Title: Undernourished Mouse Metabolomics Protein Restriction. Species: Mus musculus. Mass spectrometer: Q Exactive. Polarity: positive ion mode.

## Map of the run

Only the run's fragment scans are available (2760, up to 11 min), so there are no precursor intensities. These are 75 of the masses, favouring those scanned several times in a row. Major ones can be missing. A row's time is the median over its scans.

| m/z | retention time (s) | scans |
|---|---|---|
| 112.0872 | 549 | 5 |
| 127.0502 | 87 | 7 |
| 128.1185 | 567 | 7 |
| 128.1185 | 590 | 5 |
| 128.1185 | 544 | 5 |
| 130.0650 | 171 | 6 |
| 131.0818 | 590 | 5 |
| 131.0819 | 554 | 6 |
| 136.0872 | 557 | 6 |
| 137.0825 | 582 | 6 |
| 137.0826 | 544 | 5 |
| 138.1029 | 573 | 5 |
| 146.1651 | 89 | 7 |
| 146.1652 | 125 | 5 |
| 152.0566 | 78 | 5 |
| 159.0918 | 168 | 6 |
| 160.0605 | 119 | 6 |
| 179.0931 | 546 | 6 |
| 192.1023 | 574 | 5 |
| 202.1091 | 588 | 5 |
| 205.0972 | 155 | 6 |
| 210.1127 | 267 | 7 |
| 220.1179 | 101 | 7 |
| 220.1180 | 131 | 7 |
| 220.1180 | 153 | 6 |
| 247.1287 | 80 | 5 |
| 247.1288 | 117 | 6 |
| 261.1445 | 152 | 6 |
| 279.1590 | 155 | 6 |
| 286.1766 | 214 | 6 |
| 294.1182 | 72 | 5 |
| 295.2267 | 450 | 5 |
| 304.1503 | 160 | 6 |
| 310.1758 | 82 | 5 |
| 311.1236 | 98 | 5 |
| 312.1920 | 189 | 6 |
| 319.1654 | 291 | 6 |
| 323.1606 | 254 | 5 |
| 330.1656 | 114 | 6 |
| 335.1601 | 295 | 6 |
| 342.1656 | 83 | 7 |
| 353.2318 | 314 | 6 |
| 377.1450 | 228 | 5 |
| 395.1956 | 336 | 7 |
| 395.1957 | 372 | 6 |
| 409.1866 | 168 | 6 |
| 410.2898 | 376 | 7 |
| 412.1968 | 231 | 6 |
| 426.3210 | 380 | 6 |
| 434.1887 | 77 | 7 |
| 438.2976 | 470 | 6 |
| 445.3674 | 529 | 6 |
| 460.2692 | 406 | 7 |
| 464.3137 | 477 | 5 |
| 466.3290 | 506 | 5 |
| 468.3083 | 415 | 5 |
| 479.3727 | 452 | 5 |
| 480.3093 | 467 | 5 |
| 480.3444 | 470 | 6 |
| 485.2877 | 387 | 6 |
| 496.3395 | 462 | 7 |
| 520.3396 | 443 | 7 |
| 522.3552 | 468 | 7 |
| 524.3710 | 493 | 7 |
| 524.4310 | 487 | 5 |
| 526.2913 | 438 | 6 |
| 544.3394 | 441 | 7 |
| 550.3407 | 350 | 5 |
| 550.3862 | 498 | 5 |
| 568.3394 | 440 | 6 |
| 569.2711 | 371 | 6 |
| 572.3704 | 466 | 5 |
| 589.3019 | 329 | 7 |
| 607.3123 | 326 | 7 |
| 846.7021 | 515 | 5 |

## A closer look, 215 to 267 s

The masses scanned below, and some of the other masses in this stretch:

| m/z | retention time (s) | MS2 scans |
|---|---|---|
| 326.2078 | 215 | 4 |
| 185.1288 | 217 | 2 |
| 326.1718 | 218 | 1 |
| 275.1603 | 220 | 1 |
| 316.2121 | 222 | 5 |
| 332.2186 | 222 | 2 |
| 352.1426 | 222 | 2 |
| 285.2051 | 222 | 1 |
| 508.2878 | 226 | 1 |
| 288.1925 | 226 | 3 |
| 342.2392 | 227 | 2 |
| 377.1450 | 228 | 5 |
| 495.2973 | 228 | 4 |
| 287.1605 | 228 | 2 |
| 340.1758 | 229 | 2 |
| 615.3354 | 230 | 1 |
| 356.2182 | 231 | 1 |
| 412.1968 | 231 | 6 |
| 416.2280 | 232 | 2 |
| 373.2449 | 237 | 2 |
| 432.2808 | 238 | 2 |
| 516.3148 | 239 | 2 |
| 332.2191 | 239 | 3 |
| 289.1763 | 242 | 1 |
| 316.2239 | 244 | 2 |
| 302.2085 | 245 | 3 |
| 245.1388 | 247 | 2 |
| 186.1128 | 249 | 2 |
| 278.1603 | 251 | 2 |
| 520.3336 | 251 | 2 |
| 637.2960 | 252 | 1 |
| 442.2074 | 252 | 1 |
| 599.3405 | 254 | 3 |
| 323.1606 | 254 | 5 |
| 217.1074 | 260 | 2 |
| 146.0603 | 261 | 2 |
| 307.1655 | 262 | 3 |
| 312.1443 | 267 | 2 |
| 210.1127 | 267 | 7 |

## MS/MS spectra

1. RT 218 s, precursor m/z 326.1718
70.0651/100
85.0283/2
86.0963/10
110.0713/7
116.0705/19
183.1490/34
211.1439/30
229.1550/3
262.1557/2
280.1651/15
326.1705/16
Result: Tentative composition C15H24N3O5+. Another ion of the same compound would help confirm this.
Annotated peaks:
- 70.0651 = C4H8N+
- 86.0963 = C5H12N+
- 110.0713 = C5H8N3+
- 116.0705 = C5H10NO2+
- 183.1490 = C10H19N2O+ (loss of C5H5NO4)
- 211.1439 = C11H19N2O2+ (loss of C4H5NO3)
- 280.1651 = C14H22N3O3+ (loss of CH2O2)
- 326.1705 = precursor

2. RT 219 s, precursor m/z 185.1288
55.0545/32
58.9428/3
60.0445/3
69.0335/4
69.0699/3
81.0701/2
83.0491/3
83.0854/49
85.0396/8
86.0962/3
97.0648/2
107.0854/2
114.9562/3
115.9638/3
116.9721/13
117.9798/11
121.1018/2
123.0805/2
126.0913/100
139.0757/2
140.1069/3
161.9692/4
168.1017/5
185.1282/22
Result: Likely formula C9H16N2O2 ([M+H]+, ion C9H17N2O2+).
Annotated peaks:
- 55.0545 = C4H7+ (loss of C5H10N2O2)
- 83.0854 = C6H11+ (loss of C3H6N2O2)
- 85.0396 = C3H5N2O+ (loss of C6H12O)
- 126.0913 = C7H12NO+ (loss of C2H5NO)
- 168.1017 = C9H14NO2+ (loss of NH3)
- 185.1282 = precursor

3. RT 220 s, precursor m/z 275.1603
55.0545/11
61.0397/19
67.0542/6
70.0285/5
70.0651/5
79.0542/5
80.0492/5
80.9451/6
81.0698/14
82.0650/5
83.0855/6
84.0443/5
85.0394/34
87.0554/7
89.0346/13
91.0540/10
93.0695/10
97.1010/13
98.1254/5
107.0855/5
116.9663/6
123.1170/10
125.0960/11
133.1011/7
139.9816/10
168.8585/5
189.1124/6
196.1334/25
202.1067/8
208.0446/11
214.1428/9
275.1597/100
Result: Tentative formulas, best first: C12H23N2O5+ 0.45. Low-mass fragments fit 133.1011 C10H13+, 125.0960 C8H13O+, 123.1170 C9H15+, 107.0855 C8H11+, 97.1010 C7H13+, 93.0695 C7H9+, 91.0540 C7H7+, 87.0554 C3H7N2O+, 85.0394 C3H5N2O+, 84.0443 C4H6NO+, 83.0855 C6H11+, 82.0650 C5H8N+, 81.0698 C6H9+, 80.0492 C5H6N+, 79.0542 C6H7+, 70.0651 C4H8N+, 70.0285 C3H4NO+, 67.0542 C5H7+, 55.0545 C4H7+. Commonly read as 91.0540 (benzyl or tropylium), 70.0651 (proline immonium), though other structures fit.

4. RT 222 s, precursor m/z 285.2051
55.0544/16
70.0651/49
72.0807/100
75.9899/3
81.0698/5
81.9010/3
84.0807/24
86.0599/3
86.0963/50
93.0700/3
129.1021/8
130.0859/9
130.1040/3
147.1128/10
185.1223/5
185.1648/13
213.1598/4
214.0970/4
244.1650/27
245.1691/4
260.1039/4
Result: Low-mass fragments fit 86.0963 C5H12N+, 84.0807 C5H10N+, 72.0807 C4H10N+, 70.0651 C4H8N+, 55.0544 C4H7+. Commonly read as 86.0963 (leucine or isoleucine immonium), 84.0807 (lysine or pipecolate immonium), 70.0651 (proline immonium), though other structures fit.

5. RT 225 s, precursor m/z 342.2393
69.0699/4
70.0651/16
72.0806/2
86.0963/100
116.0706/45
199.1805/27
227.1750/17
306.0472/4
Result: Tentatively Ile-Ile-Pro, CCC(C)C(N)C(=O)NC(C(=O)N1CCCC1C(=O)O)C(C)CC or a related isomer (C17H31N3O4, [M+H]+). Likely class: Carboxylic acids and derivatives.
Annotated peaks:
- 70.0651 = C4H8N+
- 86.0963 = C5H12N+
- 116.0706 = C5H10NO2+
- 199.1805 = C11H23N2O+ (loss of C6H9NO3)
- 227.1750 = C12H23N2O2+ (loss of C5H9NO2)
Chance of each structure for C17H31N3O4 [M+H]+:
- Ile-Ile-Pro, CCC(C)C(N)C(=O)NC(C(=O)N1CCCC1C(=O)O)C(C)CC 0.25
- Ile-Leu-Pro, CCC(C)C(N)C(=O)NC(CC(C)C)C(=O)N1CCCC1C(=O)O 0.08
- Leu-Ile-Pro, CCC(C)C(NC(=O)C(N)CC(C)C)C(=O)N1CCCC1C(=O)O 0.05
- Leu-Leu-Pro, CC(C)CC(N)C(=O)NC(CC(C)C)C(=O)N1CCCC1C(=O)O 0.05
- other 0.57

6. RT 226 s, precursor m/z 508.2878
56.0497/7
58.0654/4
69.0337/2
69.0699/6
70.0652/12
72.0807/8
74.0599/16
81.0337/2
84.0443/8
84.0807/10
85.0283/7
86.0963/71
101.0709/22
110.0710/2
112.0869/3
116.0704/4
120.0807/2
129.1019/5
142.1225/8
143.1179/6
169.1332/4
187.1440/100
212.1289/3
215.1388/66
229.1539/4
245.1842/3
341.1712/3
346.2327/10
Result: Low-mass fragments fit 143.1179 C7H15N2O+, 142.1225 C8H16NO+, 129.1019 C6H13N2O+, 101.0709 C4H9N2O+, 86.0963 C5H12N+, 85.0283 C4H5O2+, 84.0807 C5H10N+, 84.0443 C4H6NO+, 74.0599 C3H8NO+, 72.0807 C4H10N+, 70.0652 C4H8N+, 69.0699 C5H9+, 56.0497 C3H6N+. Commonly read as 86.0963 (leucine or isoleucine immonium), though other structures fit.

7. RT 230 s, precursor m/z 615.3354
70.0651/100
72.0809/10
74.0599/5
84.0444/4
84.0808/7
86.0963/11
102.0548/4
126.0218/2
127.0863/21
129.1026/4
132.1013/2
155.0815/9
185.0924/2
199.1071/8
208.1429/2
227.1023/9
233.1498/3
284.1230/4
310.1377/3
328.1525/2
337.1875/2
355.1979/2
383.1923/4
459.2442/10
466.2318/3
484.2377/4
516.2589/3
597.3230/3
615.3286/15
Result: Tentative formulas, best first: C27H47N6O10+ 0.45. Low-mass fragments fit 155.0815 C7H11N2O2+, 127.0863 C6H11N2O+, 86.0963 C5H12N+, 84.0808 C5H10N+, 74.0599 C3H8NO+, 72.0809 C4H10N+, 70.0651 C4H8N+. Commonly read as 70.0651 (proline immonium), though other structures fit.

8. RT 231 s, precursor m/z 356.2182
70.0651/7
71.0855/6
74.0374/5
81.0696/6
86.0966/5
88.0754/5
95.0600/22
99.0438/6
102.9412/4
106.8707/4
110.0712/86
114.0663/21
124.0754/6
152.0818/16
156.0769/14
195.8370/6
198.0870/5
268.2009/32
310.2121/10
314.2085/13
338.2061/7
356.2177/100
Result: [M+H]+ of C17H29N3O5, probably N(alpha)-acetyl-N(tele)-(1,4-dihydroxynonan-3-yl)-histidine, CCCCCC(O)C(CCO)n1cnc(CC(NC(C)=O)C(=O)O)c1. Likely class: Carboxylic acids and derivatives.
Annotated peaks:
- 70.0651 = C4H8N+
- 71.0855 = C5H11+
- 81.0696 = C6H9+
- 86.0966 = C5H12N+
- 88.0754 = C4H10NO+
- 95.0600 = C5H7N2+
- 99.0438 = C5H7O2+
- 110.0712 = C5H8N3+ histidine immonium
- 114.0663 = C4H8N3O+
- 124.0754 = C7H10NO+
- 152.0818 = C7H10N3O+
- 156.0769 = C6H10N3O2+
- 198.0870 = C8H12N3O3+ (loss of C9H18O2)
- 268.2009 = C14H26N3O2+ (loss of C3H4O3)
- 310.2121 = C16H28N3O3+ (loss of CH2O2)
- 338.2061 = C17H28N3O4+ (loss of H2O)
- 356.2177 = precursor
Chance of each structure for C17H29N3O5 [M+H]+:
- N(alpha)-acetyl-N(tele)-(1,4-dihydroxynonan-3-yl)-histidine, CCCCCC(O)C(CCO)n1cnc(CC(NC(C)=O)C(=O)O)c1 0.76
- other 0.24

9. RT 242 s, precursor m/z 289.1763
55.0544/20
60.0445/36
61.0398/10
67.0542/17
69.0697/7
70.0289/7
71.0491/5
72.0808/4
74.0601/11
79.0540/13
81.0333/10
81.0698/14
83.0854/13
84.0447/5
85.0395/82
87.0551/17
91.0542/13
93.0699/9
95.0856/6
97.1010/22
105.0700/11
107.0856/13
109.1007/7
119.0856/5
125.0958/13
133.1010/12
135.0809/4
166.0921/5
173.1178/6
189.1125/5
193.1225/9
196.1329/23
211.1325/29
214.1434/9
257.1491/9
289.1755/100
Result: Tentative formulas, best first: C13H25N2O5+ 0.29. Precursor loses CH4O to 257.1491, C2H5NO2 to 214.1434. Low-mass fragments fit 133.1010 C10H13+, 125.0958 C8H13O+, 119.0856 C9H11+, 109.1007 C8H13+, 107.0856 C8H11+, 105.0700 C8H9+, 97.1010 C7H13+, 95.0856 C7H11+, 93.0699 C7H9+, 91.0542 C7H7+, 87.0551 C3H7N2O+, 85.0395 C3H5N2O+, 84.0447 C4H6NO+, 83.0854 C6H11+, 81.0698 C6H9+, 81.0333 C5H5O+, 79.0540 C6H7+, 74.0601 C3H8NO+, 72.0808 C4H10N+, 71.0491 C4H7O+, 70.0289 C3H4NO+, 69.0697 C5H9+, 67.0542 C5H7+, 60.0445 C2H6NO+, 55.0544 C4H7+. Commonly read as 91.0542 (benzyl or tropylium), though other structures fit.

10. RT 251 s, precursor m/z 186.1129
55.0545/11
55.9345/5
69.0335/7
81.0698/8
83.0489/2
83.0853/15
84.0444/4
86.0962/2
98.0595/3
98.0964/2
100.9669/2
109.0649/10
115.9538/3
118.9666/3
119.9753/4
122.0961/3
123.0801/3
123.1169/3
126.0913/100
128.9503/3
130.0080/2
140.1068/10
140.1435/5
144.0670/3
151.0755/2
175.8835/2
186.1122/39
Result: Likely formula C9H15NO3 ([M+H]+, ion C9H16NO3+).
Annotated peaks:
- 55.0545 = C4H7+ (loss of C5H9NO3)
- 69.0335 = C4H5O+ (loss of C5H11NO2)
- 81.0698 = C6H9+ (loss of C3H7NO3)
- 83.0853 = C6H11+ (loss of C3H5NO3)
- 109.0649 = C7H9O+ (loss of C2H7NO2)
- 126.0913 = C7H12NO+ (loss of C2H4O2)
- 140.1068 = C8H14NO+ (loss of CH2O2)
- 186.1122 = precursor

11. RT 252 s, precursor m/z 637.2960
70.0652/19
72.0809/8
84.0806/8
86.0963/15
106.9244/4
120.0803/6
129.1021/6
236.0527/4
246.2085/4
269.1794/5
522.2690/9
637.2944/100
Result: Likely formula C27H46N6O9 ([M+K]+, ion C27H46KN6O9+). Another ion of the same compound would help confirm this.
Annotated peaks:
- 70.0652 = C4H8N+
- 72.0809 = C4H10N+
- 84.0806 = C5H10N+
- 86.0963 = C5H12N+
- 120.0803 = C8H10N+
- 129.1021 = C6H13N2O+
- 236.0527 = C6H15KNO6+
- 246.2085 = C16H26N2+•
- 522.2690 = C23H41KN5O6+ (loss of C4H5NO3)
- 637.2944 = precursor

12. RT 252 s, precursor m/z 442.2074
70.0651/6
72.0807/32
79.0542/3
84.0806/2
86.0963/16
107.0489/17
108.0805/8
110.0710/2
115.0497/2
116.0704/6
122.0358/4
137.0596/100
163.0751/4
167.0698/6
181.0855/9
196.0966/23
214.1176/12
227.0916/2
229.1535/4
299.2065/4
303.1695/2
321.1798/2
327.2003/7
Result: Tentative composition C21H32NO9+.
Annotated peaks:
- 107.0489 = C7H7O+
- 137.0596 = C8H9O2+
- 167.0698 = C9H11O3+
- 181.0855 = C10H13O3+
- 196.0966 = C10H14NO3+

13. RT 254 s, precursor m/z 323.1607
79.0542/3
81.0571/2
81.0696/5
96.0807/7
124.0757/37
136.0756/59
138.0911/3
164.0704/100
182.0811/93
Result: Tentative composition C16H23N2O5+.
Annotated peaks:
- 81.0696 = C6H9+
- 96.0807 = C6H10N+
- 124.0757 = C7H10NO+ (loss of C9H13NO4)
- 136.0756 = C8H10NO+ (loss of C8H13NO4)
- 164.0704 = C9H10NO2+ (loss of C7H13NO3)
- 182.0811 = C9H12NO3+ (loss of C7H11NO2)

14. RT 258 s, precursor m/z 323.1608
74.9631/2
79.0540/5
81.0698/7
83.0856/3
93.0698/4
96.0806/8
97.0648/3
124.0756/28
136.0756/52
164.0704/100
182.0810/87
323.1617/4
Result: Tentative composition C16H23N2O5+.
Annotated peaks:
- 79.0540 = C6H7+
- 81.0698 = C6H9+
- 93.0698 = C7H9+
- 96.0806 = C6H10N+
- 124.0756 = C7H10NO+ (loss of C9H13NO4)
- 136.0756 = C8H10NO+ (loss of C8H13NO4)
- 164.0704 = C9H10NO2+ (loss of C7H13NO3)
- 182.0810 = C9H12NO3+ (loss of C7H11NO2)
- 323.1617 = precursor

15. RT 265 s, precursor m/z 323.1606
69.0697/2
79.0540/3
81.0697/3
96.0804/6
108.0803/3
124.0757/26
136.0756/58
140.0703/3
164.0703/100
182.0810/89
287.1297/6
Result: Tentative composition C16H23N2O5+.
Annotated peaks:
- 96.0804 = C6H10N+
- 124.0757 = C7H10NO+ (loss of C9H13NO4)
- 136.0756 = C8H10NO+ (loss of C8H13NO4)
- 164.0703 = C9H10NO2+ (loss of C7H13NO3)
- 182.0810 = C9H12NO3+ (loss of C7H11NO2)

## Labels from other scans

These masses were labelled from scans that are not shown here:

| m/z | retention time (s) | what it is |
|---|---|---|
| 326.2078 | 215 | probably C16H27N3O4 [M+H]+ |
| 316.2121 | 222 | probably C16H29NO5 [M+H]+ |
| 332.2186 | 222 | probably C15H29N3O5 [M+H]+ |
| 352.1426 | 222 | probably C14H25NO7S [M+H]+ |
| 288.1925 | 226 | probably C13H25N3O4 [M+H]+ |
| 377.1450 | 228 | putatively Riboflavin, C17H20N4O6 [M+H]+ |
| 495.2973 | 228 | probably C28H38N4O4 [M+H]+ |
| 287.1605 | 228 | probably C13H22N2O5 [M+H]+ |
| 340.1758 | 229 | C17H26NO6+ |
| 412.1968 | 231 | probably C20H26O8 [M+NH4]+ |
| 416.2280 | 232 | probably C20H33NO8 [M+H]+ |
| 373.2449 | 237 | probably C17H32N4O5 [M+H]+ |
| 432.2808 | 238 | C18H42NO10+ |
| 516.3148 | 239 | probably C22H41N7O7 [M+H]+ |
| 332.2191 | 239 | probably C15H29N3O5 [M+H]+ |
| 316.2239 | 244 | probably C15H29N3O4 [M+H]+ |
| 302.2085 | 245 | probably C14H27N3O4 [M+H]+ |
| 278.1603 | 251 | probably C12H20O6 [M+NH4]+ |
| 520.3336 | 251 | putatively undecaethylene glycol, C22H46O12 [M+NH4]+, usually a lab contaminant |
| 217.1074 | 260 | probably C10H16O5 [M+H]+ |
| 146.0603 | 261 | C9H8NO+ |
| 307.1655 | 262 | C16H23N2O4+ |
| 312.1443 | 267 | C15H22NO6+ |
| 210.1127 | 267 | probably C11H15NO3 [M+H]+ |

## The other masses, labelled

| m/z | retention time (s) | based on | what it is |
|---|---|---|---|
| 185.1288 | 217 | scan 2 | probably C9H16N2O2 [M+H]+ |
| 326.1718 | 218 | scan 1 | tentatively C15H24N3O5+ |
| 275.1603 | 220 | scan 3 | unassigned |
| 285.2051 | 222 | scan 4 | unassigned |
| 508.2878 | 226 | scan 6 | unassigned |
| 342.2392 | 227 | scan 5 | tentatively Ile-Ile-Pro or an isomer, C17H31N3O4 [M+H]+ |
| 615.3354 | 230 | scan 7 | unassigned |
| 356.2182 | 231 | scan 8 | likely N(alpha)-acetyl-N(tele)-(1,4-dihydroxynonan-3-yl)-histidine, C17H29N3O5 [M+H]+ |
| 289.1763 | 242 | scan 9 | unassigned |
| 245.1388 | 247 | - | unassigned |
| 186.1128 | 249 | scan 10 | probably C9H15NO3 [M+H]+ |
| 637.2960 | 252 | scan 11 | probably C27H46N6O9 [M+K]+ |
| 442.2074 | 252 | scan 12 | tentatively C21H32NO9+ |
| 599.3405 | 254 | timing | probably [M+H]+ of the molecule that gives 637.2960 (C27H46N6O9) |
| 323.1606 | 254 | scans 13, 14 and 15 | tentatively C16H23N2O5+ |

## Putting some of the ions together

- At 252 s, 2 masses probably come from one molecule, C27H46N6O9: 637.2960 [M+K]+ and 599.3405 [M+H]+.